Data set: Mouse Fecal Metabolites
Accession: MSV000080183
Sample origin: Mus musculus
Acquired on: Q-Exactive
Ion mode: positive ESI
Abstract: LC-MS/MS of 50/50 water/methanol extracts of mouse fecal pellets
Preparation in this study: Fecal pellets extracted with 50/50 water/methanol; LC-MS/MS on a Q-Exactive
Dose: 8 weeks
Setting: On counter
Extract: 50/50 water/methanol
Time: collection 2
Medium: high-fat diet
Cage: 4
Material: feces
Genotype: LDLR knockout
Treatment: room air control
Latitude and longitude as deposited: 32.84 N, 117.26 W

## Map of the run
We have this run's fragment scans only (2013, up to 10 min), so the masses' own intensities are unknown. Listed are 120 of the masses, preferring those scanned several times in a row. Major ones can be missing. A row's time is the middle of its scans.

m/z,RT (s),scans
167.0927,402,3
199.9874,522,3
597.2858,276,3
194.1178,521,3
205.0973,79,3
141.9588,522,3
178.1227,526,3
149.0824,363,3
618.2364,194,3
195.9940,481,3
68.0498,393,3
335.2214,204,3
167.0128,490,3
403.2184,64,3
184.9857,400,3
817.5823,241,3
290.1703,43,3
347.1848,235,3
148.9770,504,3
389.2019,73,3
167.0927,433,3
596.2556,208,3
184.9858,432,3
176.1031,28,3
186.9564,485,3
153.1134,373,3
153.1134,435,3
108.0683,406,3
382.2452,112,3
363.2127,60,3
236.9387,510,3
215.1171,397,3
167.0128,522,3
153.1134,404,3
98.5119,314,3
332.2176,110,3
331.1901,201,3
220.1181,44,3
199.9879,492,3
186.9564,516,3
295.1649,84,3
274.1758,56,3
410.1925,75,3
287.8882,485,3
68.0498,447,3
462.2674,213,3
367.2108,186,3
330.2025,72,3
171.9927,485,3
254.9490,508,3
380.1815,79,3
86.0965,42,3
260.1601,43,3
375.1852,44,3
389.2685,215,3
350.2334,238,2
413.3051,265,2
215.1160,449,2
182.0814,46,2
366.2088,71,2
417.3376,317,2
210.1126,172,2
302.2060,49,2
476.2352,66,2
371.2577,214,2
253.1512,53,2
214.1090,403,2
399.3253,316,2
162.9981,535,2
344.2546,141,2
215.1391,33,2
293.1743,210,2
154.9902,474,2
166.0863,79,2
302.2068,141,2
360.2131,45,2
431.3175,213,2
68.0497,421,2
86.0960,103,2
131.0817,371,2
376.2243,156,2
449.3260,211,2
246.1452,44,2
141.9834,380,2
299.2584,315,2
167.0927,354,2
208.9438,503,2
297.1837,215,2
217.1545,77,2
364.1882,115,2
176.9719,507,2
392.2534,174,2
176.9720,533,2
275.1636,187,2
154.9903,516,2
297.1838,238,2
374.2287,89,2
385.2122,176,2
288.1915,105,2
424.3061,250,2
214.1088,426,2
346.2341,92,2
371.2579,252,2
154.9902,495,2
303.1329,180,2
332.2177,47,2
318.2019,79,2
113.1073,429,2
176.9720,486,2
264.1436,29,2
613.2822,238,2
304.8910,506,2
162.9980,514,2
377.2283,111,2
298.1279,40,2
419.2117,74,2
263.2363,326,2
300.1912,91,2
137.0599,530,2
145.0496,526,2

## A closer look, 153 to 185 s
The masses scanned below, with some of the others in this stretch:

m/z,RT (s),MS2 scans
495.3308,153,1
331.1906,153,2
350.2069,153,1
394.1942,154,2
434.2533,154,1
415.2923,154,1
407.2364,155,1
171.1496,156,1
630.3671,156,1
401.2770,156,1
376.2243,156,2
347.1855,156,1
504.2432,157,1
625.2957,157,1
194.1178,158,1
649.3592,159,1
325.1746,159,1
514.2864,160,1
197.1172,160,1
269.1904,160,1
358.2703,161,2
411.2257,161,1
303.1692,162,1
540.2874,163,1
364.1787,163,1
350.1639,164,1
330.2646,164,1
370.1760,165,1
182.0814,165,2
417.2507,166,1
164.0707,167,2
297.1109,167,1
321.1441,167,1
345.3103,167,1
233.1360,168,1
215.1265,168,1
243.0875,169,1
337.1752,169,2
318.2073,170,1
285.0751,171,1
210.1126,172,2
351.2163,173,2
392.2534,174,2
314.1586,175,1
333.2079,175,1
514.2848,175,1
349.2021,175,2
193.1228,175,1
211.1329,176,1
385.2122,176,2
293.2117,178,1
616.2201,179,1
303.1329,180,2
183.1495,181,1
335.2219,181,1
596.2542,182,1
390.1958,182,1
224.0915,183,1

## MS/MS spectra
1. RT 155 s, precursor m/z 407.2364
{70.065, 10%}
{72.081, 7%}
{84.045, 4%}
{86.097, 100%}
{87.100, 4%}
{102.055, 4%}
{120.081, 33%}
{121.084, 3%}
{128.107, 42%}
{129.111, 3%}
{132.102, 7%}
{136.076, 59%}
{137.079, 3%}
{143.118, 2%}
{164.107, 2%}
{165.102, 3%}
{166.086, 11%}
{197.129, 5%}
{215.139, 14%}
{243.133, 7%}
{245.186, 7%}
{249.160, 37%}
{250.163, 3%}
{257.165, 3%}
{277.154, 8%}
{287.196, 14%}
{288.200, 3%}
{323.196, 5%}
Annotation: Low-mass fragments fit 136.076 C8H10NO+, 120.081 C8H10N+, 86.097 C5H12N+, 72.081 C4H10N+, 70.065 C4H8N+. Possible markers: 136.076 (tyrosine immonium), 120.081 (phenylalanine immonium), 86.097 (leucine or isoleucine immonium).

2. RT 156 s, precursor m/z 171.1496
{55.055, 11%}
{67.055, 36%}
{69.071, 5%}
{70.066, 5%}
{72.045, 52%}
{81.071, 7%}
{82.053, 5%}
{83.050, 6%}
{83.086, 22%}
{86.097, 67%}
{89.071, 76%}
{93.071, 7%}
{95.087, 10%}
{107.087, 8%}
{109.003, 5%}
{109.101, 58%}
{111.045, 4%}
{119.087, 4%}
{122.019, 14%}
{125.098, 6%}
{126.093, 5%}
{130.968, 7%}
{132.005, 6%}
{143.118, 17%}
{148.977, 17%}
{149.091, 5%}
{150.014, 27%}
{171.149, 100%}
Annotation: Ion C9H19N2O+, likely [M+H]+ of C9H18N2O; structure open.
Peak formulas, by exact mass:
- 171.149 C9H19N2O+ precursor
- 143.118 C7H15N2O+ (loss of C2H4)
- 109.101 C8H13+ (loss of CH6N2O)
- 95.087 C7H11+ (loss of C2H8N2O)
- 93.071 C7H9+
- 89.071 C3H9N2O+ (loss of C6H10)
- 86.097 C5H12N+ (loss of C4H7NO)
- 83.086 C6H11+ (loss of C3H8N2O)
- 83.050 C5H7O+ (loss of C4H12N2)
- 81.071 C6H9+ (loss of C3H10N2O)
- 72.045 C3H6NO+ (loss of C6H13N)
- 70.066 C4H8N+
- 69.071 C5H9+
- 67.055 C5H7+
- 55.055 C4H7+

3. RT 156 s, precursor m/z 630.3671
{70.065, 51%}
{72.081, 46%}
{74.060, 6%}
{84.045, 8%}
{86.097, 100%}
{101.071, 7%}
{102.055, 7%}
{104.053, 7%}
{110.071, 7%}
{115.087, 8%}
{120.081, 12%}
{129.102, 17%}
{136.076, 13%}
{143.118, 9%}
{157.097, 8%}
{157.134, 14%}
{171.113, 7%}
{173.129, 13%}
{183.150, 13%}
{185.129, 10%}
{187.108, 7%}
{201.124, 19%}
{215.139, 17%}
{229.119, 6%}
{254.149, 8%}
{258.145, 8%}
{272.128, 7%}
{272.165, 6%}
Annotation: Best ion formula, uncertain: C26H57NNaO14+. Another ion of the same compound would help confirm this.
Peak formulas, by exact mass:
- 272.165 C17H22NO2+
- 272.128 C16H18NO3+
- 136.076 C8H10NO+
- 120.081 C8H10N+
- 102.055 C4H8NO2+
- 86.097 C5H12N+
- 84.045 C4H6NO+
- 74.060 C3H8NO+
- 72.081 C4H10N+
- 70.065 C4H8N+

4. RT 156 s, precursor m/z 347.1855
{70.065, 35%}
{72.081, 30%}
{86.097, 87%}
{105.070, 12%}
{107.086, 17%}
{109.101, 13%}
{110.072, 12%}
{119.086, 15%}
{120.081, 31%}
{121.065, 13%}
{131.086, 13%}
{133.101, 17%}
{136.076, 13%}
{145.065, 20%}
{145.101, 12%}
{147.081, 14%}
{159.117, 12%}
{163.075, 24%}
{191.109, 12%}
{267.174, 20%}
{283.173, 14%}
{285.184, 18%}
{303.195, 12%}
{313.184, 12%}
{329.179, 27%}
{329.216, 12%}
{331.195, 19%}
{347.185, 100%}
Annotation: Precursor loses CO2 to 303.195. Low-mass fragments fit 159.117 C12H15+, 145.101 C11H13+, 133.101 C10H13+, 131.086 C10H11+, 121.065 C8H9O+, 120.081 C8H10N+, 119.086 C9H11+, 109.101 C8H13+, 107.086 C8H11+, 105.070 C8H9+, 86.097 C5H12N+, 72.081 C4H10N+, 70.065 C4H8N+. Possible markers: 120.081 (phenylalanine immonium), 86.097 (leucine or isoleucine immonium), 70.065 (proline immonium).

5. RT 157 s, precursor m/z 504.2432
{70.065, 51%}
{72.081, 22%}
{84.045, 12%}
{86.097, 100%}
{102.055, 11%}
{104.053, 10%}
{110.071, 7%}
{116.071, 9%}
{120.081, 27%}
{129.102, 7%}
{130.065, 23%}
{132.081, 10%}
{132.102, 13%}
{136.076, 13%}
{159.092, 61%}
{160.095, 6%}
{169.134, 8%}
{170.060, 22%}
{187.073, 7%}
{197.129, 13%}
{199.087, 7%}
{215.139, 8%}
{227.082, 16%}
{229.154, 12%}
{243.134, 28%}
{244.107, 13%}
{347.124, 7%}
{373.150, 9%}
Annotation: Low-mass fragments fit 159.092 C10H11N2+, 136.076 C8H10NO+, 132.081 C9H10N+, 130.065 C9H8N+, 120.081 C8H10N+, 116.071 C5H10NO2+, 102.055 C4H8NO2+, 86.097 C5H12N+, 84.045 C4H6NO+, 72.081 C4H10N+, 70.065 C4H8N+. Possible markers: 159.092 (tryptophan immonium), 130.065 (indole methylene), 120.081 (phenylalanine immonium).

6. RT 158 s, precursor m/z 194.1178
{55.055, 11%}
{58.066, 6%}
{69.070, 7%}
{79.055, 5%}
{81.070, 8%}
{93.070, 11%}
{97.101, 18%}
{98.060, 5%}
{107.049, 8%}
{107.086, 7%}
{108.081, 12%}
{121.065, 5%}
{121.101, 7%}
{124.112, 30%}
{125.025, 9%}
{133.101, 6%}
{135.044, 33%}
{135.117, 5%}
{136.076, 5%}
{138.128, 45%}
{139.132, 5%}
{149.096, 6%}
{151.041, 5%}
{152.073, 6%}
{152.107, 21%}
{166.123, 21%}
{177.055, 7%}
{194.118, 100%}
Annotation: Composition C11H16NO2+; not identified further. A better scan would help confirm this.
Peak formulas, by exact mass:
- 194.118 C11H16NO2+ precursor
- 166.123 C10H16NO+ (loss of CO)
- 152.107 C9H14NO+ (loss of C2H2O)
- 149.096 C10H13O+ (loss of CH3NO)
- 138.128 C9H16N+ (loss of C2O2)
- 136.076 C8H10NO+ (loss of C3H6O)
- 135.117 C10H15+ (loss of CHNO2)
- 135.044 C8H7O2+ (loss of C3H9N)
- 133.101 C10H13+ (loss of CH3NO2)
- 124.112 C8H14N+ (loss of C3H2O2)
- 121.101 C9H13+ (loss of C2H3NO2)
- 121.065 C8H9O+ (loss of C3H7NO)
- 108.081 C7H10N+ (loss of C4H6O2)
- 107.086 C8H11+ (loss of C3H5NO2)
- 107.049 C7H7O+ (loss of C4H9NO)
- 98.060 C5H8NO+ (loss of C6H8O)
- 97.101 C7H13+ (loss of C4H3NO2)
- 93.070 C7H9+
- 81.070 C6H9+
- 79.055 C6H7+
- 69.070 C5H9+
- 58.066 C3H8N+
- 55.055 C4H7+

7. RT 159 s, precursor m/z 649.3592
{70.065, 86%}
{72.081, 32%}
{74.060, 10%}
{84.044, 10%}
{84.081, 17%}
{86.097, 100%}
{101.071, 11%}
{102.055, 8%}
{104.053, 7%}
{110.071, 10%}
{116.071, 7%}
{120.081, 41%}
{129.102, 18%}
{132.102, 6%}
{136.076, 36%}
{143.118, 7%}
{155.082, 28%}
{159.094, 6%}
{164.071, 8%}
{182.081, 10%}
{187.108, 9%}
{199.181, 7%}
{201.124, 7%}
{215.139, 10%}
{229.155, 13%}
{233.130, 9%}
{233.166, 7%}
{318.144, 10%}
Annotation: Low-mass fragments fit 120.081 C8H10N+, 116.071 C5H10NO2+, 102.055 C4H8NO2+, 101.071 C4H9N2O+, 86.097 C5H12N+, 84.081 C5H10N+, 84.044 C4H6NO+, 74.060 C3H8NO+, 72.081 C4H10N+, 70.065 C4H8N+. Possible markers: 120.081 (phenylalanine immonium), 86.097 (leucine or isoleucine immonium), 84.081 (lysine or pipecolate immonium).

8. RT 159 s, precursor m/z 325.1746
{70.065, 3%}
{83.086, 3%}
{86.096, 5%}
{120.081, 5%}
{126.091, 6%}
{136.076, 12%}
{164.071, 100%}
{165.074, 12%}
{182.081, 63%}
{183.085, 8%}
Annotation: Best ion formula, uncertain: C16H25N2O5+. Another ion of the same compound would help confirm this.
Peak formulas, by exact mass:
- 182.081 C9H12NO3+
- 164.071 C9H10NO2+
- 136.076 C8H10NO+
- 126.091 C7H12NO+
- 120.081 C8H10N+
- 86.096 C5H12N+

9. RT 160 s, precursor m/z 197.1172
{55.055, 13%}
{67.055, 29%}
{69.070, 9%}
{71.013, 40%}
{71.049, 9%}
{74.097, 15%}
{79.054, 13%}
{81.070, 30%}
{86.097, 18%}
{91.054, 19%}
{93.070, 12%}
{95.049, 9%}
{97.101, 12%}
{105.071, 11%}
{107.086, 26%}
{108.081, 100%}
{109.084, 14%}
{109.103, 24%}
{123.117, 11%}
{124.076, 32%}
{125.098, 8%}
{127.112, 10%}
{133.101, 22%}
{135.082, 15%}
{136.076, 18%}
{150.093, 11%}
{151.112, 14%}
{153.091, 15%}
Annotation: Precursor loses CH2O2 to 151.112, CH2O2 + H2O to 133.101, C2H2O3 to 123.117. Low-mass fragments fit 151.112 C10H15O+, 133.101 C10H13+, 127.112 C8H15O+, 123.117 C9H15+, 107.086 C8H11+, 97.101 C7H13+, 93.070 C7H9+, 91.054 C7H7+, 86.097 C5H12N+, 81.070 C6H9+, 79.054 C6H7+, 74.097 C4H12N+, 71.049 C4H7O+, 71.013 C3H3O2+, 69.070 C5H9+, 67.055 C5H7+, 55.055 C4H7+. Possible markers: 91.054 (benzyl or tropylium), 86.097 (leucine or isoleucine immonium).

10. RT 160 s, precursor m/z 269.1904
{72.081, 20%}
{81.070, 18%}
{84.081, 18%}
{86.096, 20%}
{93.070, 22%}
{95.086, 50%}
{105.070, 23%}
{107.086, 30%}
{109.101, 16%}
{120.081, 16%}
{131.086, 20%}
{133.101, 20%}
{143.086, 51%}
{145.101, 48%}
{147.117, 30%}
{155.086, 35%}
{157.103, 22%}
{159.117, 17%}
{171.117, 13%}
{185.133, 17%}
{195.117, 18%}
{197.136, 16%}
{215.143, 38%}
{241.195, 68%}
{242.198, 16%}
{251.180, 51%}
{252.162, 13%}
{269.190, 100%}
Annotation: Precursor loses H2O to 251.180, CO to 241.195. Low-mass fragments fit 171.117 C13H15+, 159.117 C12H15+, 155.086 C12H11+, 147.117 C11H15+, 145.101 C11H13+, 143.086 C11H11+, 133.101 C10H13+, 131.086 C10H11+, 109.101 C8H13+, 107.086 C8H11+, 105.070 C8H9+, 95.086 C7H11+, 93.070 C7H9+, 81.070 C6H9+.

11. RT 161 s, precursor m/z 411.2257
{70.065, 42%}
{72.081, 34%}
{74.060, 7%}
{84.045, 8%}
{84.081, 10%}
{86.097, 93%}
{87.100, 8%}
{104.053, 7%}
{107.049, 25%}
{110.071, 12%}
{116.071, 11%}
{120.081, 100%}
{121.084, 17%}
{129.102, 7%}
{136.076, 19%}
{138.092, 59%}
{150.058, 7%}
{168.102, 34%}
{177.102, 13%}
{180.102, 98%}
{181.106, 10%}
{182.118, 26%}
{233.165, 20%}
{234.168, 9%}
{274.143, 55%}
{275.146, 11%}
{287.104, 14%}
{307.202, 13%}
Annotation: Ion C24H31N2O4+, likely [M+H]+ of C24H30N2O4; structure open. A better scan would help confirm this.
Peak formulas, by exact mass:
- 307.202 C17H27N2O3+
- 287.104 C15H15N2O4+
- 274.143 C16H20NO3+
- 233.165 C14H21N2O+
- 182.118 C10H16NO2+
- 180.102 C10H14NO2+
- 177.102 C10H13N2O+
- 168.102 C9H14NO2+
- 138.092 C8H12NO+
- 136.076 C8H10NO+
- 129.102 C6H13N2O+
- 120.081 C8H10N+
- 116.071 C5H10NO2+
- 107.049 C7H7O+
- 86.097 C5H12N+
- 84.081 C5H10N+
- 84.045 C4H6NO+
- 74.060 C3H8NO+
- 72.081 C4H10N+
- 70.065 C4H8N+

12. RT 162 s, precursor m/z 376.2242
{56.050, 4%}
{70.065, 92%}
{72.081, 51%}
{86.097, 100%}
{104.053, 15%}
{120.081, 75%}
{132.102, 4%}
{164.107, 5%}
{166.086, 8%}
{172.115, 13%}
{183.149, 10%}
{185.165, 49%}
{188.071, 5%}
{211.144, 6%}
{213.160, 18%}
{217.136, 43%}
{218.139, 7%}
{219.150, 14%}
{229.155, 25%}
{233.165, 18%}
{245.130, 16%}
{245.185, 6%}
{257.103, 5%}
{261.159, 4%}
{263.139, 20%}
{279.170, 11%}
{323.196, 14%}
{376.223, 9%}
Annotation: Ion C20H30N3O4+, likely [M+H]+ of C20H29N3O4; structure open.
Peak formulas, by exact mass:
- 376.223 C20H30N3O4+ precursor
- 323.196 C17H27N2O4+ (loss of C3H3N)
- 279.170 C15H23N2O3+ (loss of C5H7NO)
- 263.139 C14H19N2O3+
- 261.159 C15H21N2O2+
- 245.185 C12H25N2O3+
- 245.130 C14H17N2O2+
- 233.165 C14H21N2O+
- 229.155 C11H21N2O3+
- 219.150 C13H19N2O+
- 213.160 C11H21N2O2+
- 211.144 C11H19N2O2+
- 188.071 C11H10NO2+
- 185.165 C10H21N2O+
- 183.149 C10H19N2O+
- 166.086 C9H12NO2+
- 164.107 C10H14NO+
- 132.102 C6H14NO2+
- 120.081 C8H10N+
- 86.097 C5H12N+
- 72.081 C4H10N+
- 70.065 C4H8N+
- 56.050 C3H6N+

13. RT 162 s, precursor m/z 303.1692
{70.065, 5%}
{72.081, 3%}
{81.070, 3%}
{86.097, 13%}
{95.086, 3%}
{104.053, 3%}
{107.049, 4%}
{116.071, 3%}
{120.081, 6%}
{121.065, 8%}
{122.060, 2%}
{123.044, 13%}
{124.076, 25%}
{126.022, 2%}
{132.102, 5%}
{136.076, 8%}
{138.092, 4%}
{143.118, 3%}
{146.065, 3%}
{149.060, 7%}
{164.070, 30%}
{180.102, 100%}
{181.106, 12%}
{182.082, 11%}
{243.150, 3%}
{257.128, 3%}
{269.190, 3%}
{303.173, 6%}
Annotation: Best ion formula, uncertain: C17H23N2O3+. A better scan would help confirm this.
Peak formulas, by exact mass:
- 303.173 C17H23N2O3+ precursor
- 182.082 C9H12NO3+
- 180.102 C10H14NO2+
- 164.070 C9H10NO2+
- 149.060 C9H9O2+
- 138.092 C8H12NO+
- 136.076 C8H10NO+
- 132.102 C6H14NO2+
- 124.076 C7H10NO+
- 123.044 C7H7O2+
- 121.065 C8H9O+
- 120.081 C8H10N+
- 86.097 C5H12N+
- 70.065 C4H8N+

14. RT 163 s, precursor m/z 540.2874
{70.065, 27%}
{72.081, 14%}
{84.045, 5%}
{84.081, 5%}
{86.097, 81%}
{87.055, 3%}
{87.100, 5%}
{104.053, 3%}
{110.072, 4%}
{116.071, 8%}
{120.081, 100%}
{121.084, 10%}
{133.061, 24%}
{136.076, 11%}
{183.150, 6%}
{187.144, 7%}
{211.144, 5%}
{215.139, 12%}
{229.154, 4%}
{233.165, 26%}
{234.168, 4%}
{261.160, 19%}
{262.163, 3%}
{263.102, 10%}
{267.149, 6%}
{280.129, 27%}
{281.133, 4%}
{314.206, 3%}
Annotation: Low-mass fragments fit 136.076 C8H10NO+, 120.081 C8H10N+, 116.071 C5H10NO2+, 86.097 C5H12N+, 84.081 C5H10N+, 84.045 C4H6NO+, 72.081 C4H10N+, 70.065 C4H8N+. Possible markers: 120.081 (phenylalanine immonium), 86.097 (leucine or isoleucine immonium), 70.065 (proline immonium).

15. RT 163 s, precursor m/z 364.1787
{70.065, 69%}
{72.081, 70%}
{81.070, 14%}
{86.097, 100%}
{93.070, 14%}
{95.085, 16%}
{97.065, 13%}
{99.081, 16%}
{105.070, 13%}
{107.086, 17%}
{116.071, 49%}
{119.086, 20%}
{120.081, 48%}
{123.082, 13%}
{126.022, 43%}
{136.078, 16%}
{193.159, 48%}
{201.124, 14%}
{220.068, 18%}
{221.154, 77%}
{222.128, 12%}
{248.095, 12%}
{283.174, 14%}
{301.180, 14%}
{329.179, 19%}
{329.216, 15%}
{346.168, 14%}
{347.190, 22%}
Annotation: Tentatively the lipid FA 14:2;O2 amide of taurine (C16H29NO6S, [M+H]+). A better scan would help confirm this.
Peak formulas, by exact mass:
- 346.168 C16H28NO5S+ (loss of H2O)
- 248.095 C10H18NO4S+
- 221.154 C14H21O2+
- 193.159 C13H21O+
- 126.022 C2H8NO3S+
- 120.081 C8H10N+
- 119.086 C9H11+
- 116.071 C5H10NO2+
- 107.086 C8H11+
- 105.070 C8H9+
- 99.081 C6H11O+
- 97.065 C6H9O+
- 95.085 C7H11+
- 93.070 C7H9+
- 86.097 C5H12N+
- 81.070 C6H9+
- 72.081 C4H10N+
- 70.065 C4H8N+

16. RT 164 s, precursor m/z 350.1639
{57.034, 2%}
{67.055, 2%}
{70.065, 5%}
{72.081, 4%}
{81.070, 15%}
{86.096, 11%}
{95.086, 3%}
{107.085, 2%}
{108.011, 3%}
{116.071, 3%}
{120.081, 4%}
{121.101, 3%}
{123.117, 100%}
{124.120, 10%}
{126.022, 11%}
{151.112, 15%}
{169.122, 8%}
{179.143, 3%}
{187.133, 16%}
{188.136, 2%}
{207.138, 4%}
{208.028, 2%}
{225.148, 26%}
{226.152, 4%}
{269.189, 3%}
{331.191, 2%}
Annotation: Low-mass fragments fit 123.117 C9H15+, 86.096 C5H12N+, 81.070 C6H9+.

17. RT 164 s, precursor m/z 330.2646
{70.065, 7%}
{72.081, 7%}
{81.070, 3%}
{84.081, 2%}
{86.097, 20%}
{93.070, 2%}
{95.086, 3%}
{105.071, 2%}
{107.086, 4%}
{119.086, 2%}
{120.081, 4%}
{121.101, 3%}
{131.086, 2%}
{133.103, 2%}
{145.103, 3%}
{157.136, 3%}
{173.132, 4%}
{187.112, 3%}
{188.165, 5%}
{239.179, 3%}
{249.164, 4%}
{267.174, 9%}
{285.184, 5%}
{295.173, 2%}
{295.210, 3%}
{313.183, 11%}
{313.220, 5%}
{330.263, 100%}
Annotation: Best ion formula, uncertain: C18H36NO4+. The call may need more than this one scan.
Peak formulas, by exact mass:
- 330.263 C18H36NO4+ precursor
- 188.165 C10H22NO2+
- 173.132 C13H17+
- 131.086 C10H11+
- 121.101 C9H13+
- 119.086 C9H11+
- 107.086 C8H11+
- 95.086 C7H11+
- 93.070 C7H9+
- 81.070 C6H9+

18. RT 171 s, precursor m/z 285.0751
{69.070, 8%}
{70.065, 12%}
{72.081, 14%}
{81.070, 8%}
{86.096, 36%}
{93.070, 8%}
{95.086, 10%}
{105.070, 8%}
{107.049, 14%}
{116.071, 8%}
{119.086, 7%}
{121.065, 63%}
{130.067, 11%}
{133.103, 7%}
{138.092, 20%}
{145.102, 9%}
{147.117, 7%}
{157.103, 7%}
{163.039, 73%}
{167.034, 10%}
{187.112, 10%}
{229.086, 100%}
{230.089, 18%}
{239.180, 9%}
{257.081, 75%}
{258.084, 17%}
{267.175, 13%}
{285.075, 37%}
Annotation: Precursor loses CO to 257.081. Low-mass fragments fit 145.102 C11H13+, 119.086 C9H11+, 116.071 C5H10NO2+, 105.070 C8H9+, 95.086 C7H11+, 93.070 C7H9+, 86.096 C5H12N+, 81.070 C6H9+, 72.081 C4H10N+, 70.065 C4H8N+, 69.070 C5H9+. Possible markers: 86.096 (leucine or isoleucine immonium). Ranked ion formulas (unconfirmed): C11H14ClN4O3+, score 0.09.

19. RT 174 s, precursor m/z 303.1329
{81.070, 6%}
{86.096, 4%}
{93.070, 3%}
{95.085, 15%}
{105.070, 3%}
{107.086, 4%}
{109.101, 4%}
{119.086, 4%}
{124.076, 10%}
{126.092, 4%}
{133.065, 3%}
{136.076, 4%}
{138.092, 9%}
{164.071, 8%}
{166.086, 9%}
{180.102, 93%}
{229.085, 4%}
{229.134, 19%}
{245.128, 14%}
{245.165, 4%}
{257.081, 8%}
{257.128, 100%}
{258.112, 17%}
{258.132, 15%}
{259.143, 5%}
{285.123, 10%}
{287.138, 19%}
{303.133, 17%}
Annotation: Ion C16H19N2O4+, likely [M+H]+ of C16H18N2O4; structure open.
Peak formulas, by exact mass:
- 303.133 C16H19N2O4+ precursor
- 285.123 C16H17N2O3+ (loss of H2O)
- 259.143 C15H19N2O2+ (loss of CO2)
- 258.112 C15H16NO3+ (loss of CH3NO)
- 257.128 C15H17N2O2+ (loss of CH2O2)
- 257.081 C15H13O4+ (loss of CH6N2)
- 245.128 C14H17N2O2+ (loss of C2H2O2)
- 229.134 C14H17N2O+ (loss of C2H2O3)
- 229.085 C14H13O3+ (loss of C2H6N2O)
- 180.102 C10H14NO2+
- 166.086 C9H12NO2+
- 164.071 C9H10NO2+
- 138.092 C8H12NO+
- 136.076 C8H10NO+
- 124.076 C7H10NO+
- 119.086 C9H11+
- 109.101 C8H13+
- 95.085 C7H11+
- 86.096 C5H12N+
- 81.070 C6H9+

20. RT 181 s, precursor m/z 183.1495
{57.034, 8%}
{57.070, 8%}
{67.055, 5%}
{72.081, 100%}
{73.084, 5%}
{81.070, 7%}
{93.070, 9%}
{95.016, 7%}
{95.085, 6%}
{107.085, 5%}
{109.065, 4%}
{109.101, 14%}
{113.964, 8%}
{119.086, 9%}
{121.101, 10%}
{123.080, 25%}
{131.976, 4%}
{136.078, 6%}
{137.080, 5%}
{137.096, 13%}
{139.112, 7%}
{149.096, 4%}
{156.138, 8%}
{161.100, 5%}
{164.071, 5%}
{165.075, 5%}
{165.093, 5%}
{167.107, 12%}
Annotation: Ion C10H19N2O+, likely [M+H]+ of C10H18N2O; structure open.
Peak formulas, by exact mass:
- 156.138 C9H18NO+ (loss of HCN)
- 139.112 C9H15O+ (loss of CH4N2)
- 137.096 C9H13O+ (loss of CH6N2)
- 123.080 C8H11O+ (loss of C2H8N2)
- 121.101 C9H13+ (loss of CH6N2O)
- 119.086 C9H11+
- 109.101 C8H13+ (loss of C2H6N2O)
- 109.065 C7H9O+ (loss of C3H10N2)
- 107.085 C8H11+ (loss of C2H8N2O)
- 95.085 C7H11+ (loss of C3H8N2O)
- 93.070 C7H9+ (loss of C3H10N2O)
- 81.070 C6H9+
- 72.081 C4H10N+
- 67.055 C5H7+
- 57.070 C4H9+
- 57.034 C3H5O+

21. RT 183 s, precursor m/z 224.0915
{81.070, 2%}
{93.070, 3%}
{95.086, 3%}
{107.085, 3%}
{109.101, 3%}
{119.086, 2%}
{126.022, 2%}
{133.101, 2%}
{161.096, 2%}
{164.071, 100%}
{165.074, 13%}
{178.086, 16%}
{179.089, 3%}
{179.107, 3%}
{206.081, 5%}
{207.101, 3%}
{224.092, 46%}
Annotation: Best ion formula, uncertain: C11H14NO4+. The call may need more than this one scan.
Peak formulas, by exact mass:
- 224.092 C11H14NO4+ precursor
- 206.081 C11H12NO3+ (loss of H2O)
- 178.086 C10H12NO2+ (loss of CH2O2)
- 164.071 C9H10NO2+ (loss of C2H4O2)

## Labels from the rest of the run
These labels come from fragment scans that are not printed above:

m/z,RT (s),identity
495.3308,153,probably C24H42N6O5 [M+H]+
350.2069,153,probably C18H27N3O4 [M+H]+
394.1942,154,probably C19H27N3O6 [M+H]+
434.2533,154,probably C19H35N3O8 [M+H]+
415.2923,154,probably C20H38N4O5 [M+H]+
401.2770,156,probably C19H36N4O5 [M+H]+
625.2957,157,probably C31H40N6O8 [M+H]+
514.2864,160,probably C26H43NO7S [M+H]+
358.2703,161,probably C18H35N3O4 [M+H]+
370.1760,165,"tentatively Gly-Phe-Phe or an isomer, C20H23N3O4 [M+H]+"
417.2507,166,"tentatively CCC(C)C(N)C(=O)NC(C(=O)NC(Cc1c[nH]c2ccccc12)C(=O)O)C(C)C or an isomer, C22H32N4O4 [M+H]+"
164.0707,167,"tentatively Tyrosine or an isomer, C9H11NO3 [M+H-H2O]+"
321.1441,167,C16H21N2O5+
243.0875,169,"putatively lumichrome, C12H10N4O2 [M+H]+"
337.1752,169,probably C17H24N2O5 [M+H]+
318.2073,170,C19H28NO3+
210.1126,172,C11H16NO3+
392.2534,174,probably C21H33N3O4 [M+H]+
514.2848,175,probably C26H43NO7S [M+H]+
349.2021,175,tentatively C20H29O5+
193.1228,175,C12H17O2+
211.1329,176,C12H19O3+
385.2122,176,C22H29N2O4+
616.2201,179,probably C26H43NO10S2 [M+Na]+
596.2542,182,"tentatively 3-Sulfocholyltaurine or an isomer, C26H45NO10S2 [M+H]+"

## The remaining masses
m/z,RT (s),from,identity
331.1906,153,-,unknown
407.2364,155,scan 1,unknown
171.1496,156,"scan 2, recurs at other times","probably C9H18N2O [M+H]+ (perhaps background, or a peak's tail)"
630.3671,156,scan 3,tentatively C26H57NNaO14+
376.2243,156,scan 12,probably C20H29N3O4 [M+H]+
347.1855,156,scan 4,unknown
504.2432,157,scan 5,unknown
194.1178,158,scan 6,probably C11H16NO2+
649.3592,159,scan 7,unknown
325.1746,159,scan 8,tentatively C16H25N2O5+
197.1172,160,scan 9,unknown
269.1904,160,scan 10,unknown
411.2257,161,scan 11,probably C24H30N2O4 [M+H]+
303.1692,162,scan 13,tentatively C17H23N2O3+
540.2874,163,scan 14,unknown
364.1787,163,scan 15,"tentatively FA 14:2;O2 amide of taurine, C16H29NO6S [M+H]+"
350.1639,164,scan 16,unknown
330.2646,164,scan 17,tentatively C18H36NO4+
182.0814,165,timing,probably [M+H]+ of the molecule that gives 164.0707 (tentatively Tyrosine or an isomer)
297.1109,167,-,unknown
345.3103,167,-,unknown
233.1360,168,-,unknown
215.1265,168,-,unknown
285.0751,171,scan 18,unknown
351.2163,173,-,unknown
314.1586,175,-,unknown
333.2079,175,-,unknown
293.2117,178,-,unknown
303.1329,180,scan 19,probably C16H18N2O4 [M+H]+
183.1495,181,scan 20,probably C10H18N2O [M+H]+
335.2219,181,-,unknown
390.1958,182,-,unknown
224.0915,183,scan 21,tentatively C11H14NO4+

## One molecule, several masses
- At 167 s, 2 masses probably come from one molecule, tentatively Tyrosine or an isomer (C9H11NO3): 164.0707 [M+H-H2O]+ and 182.0814 [M+H]+.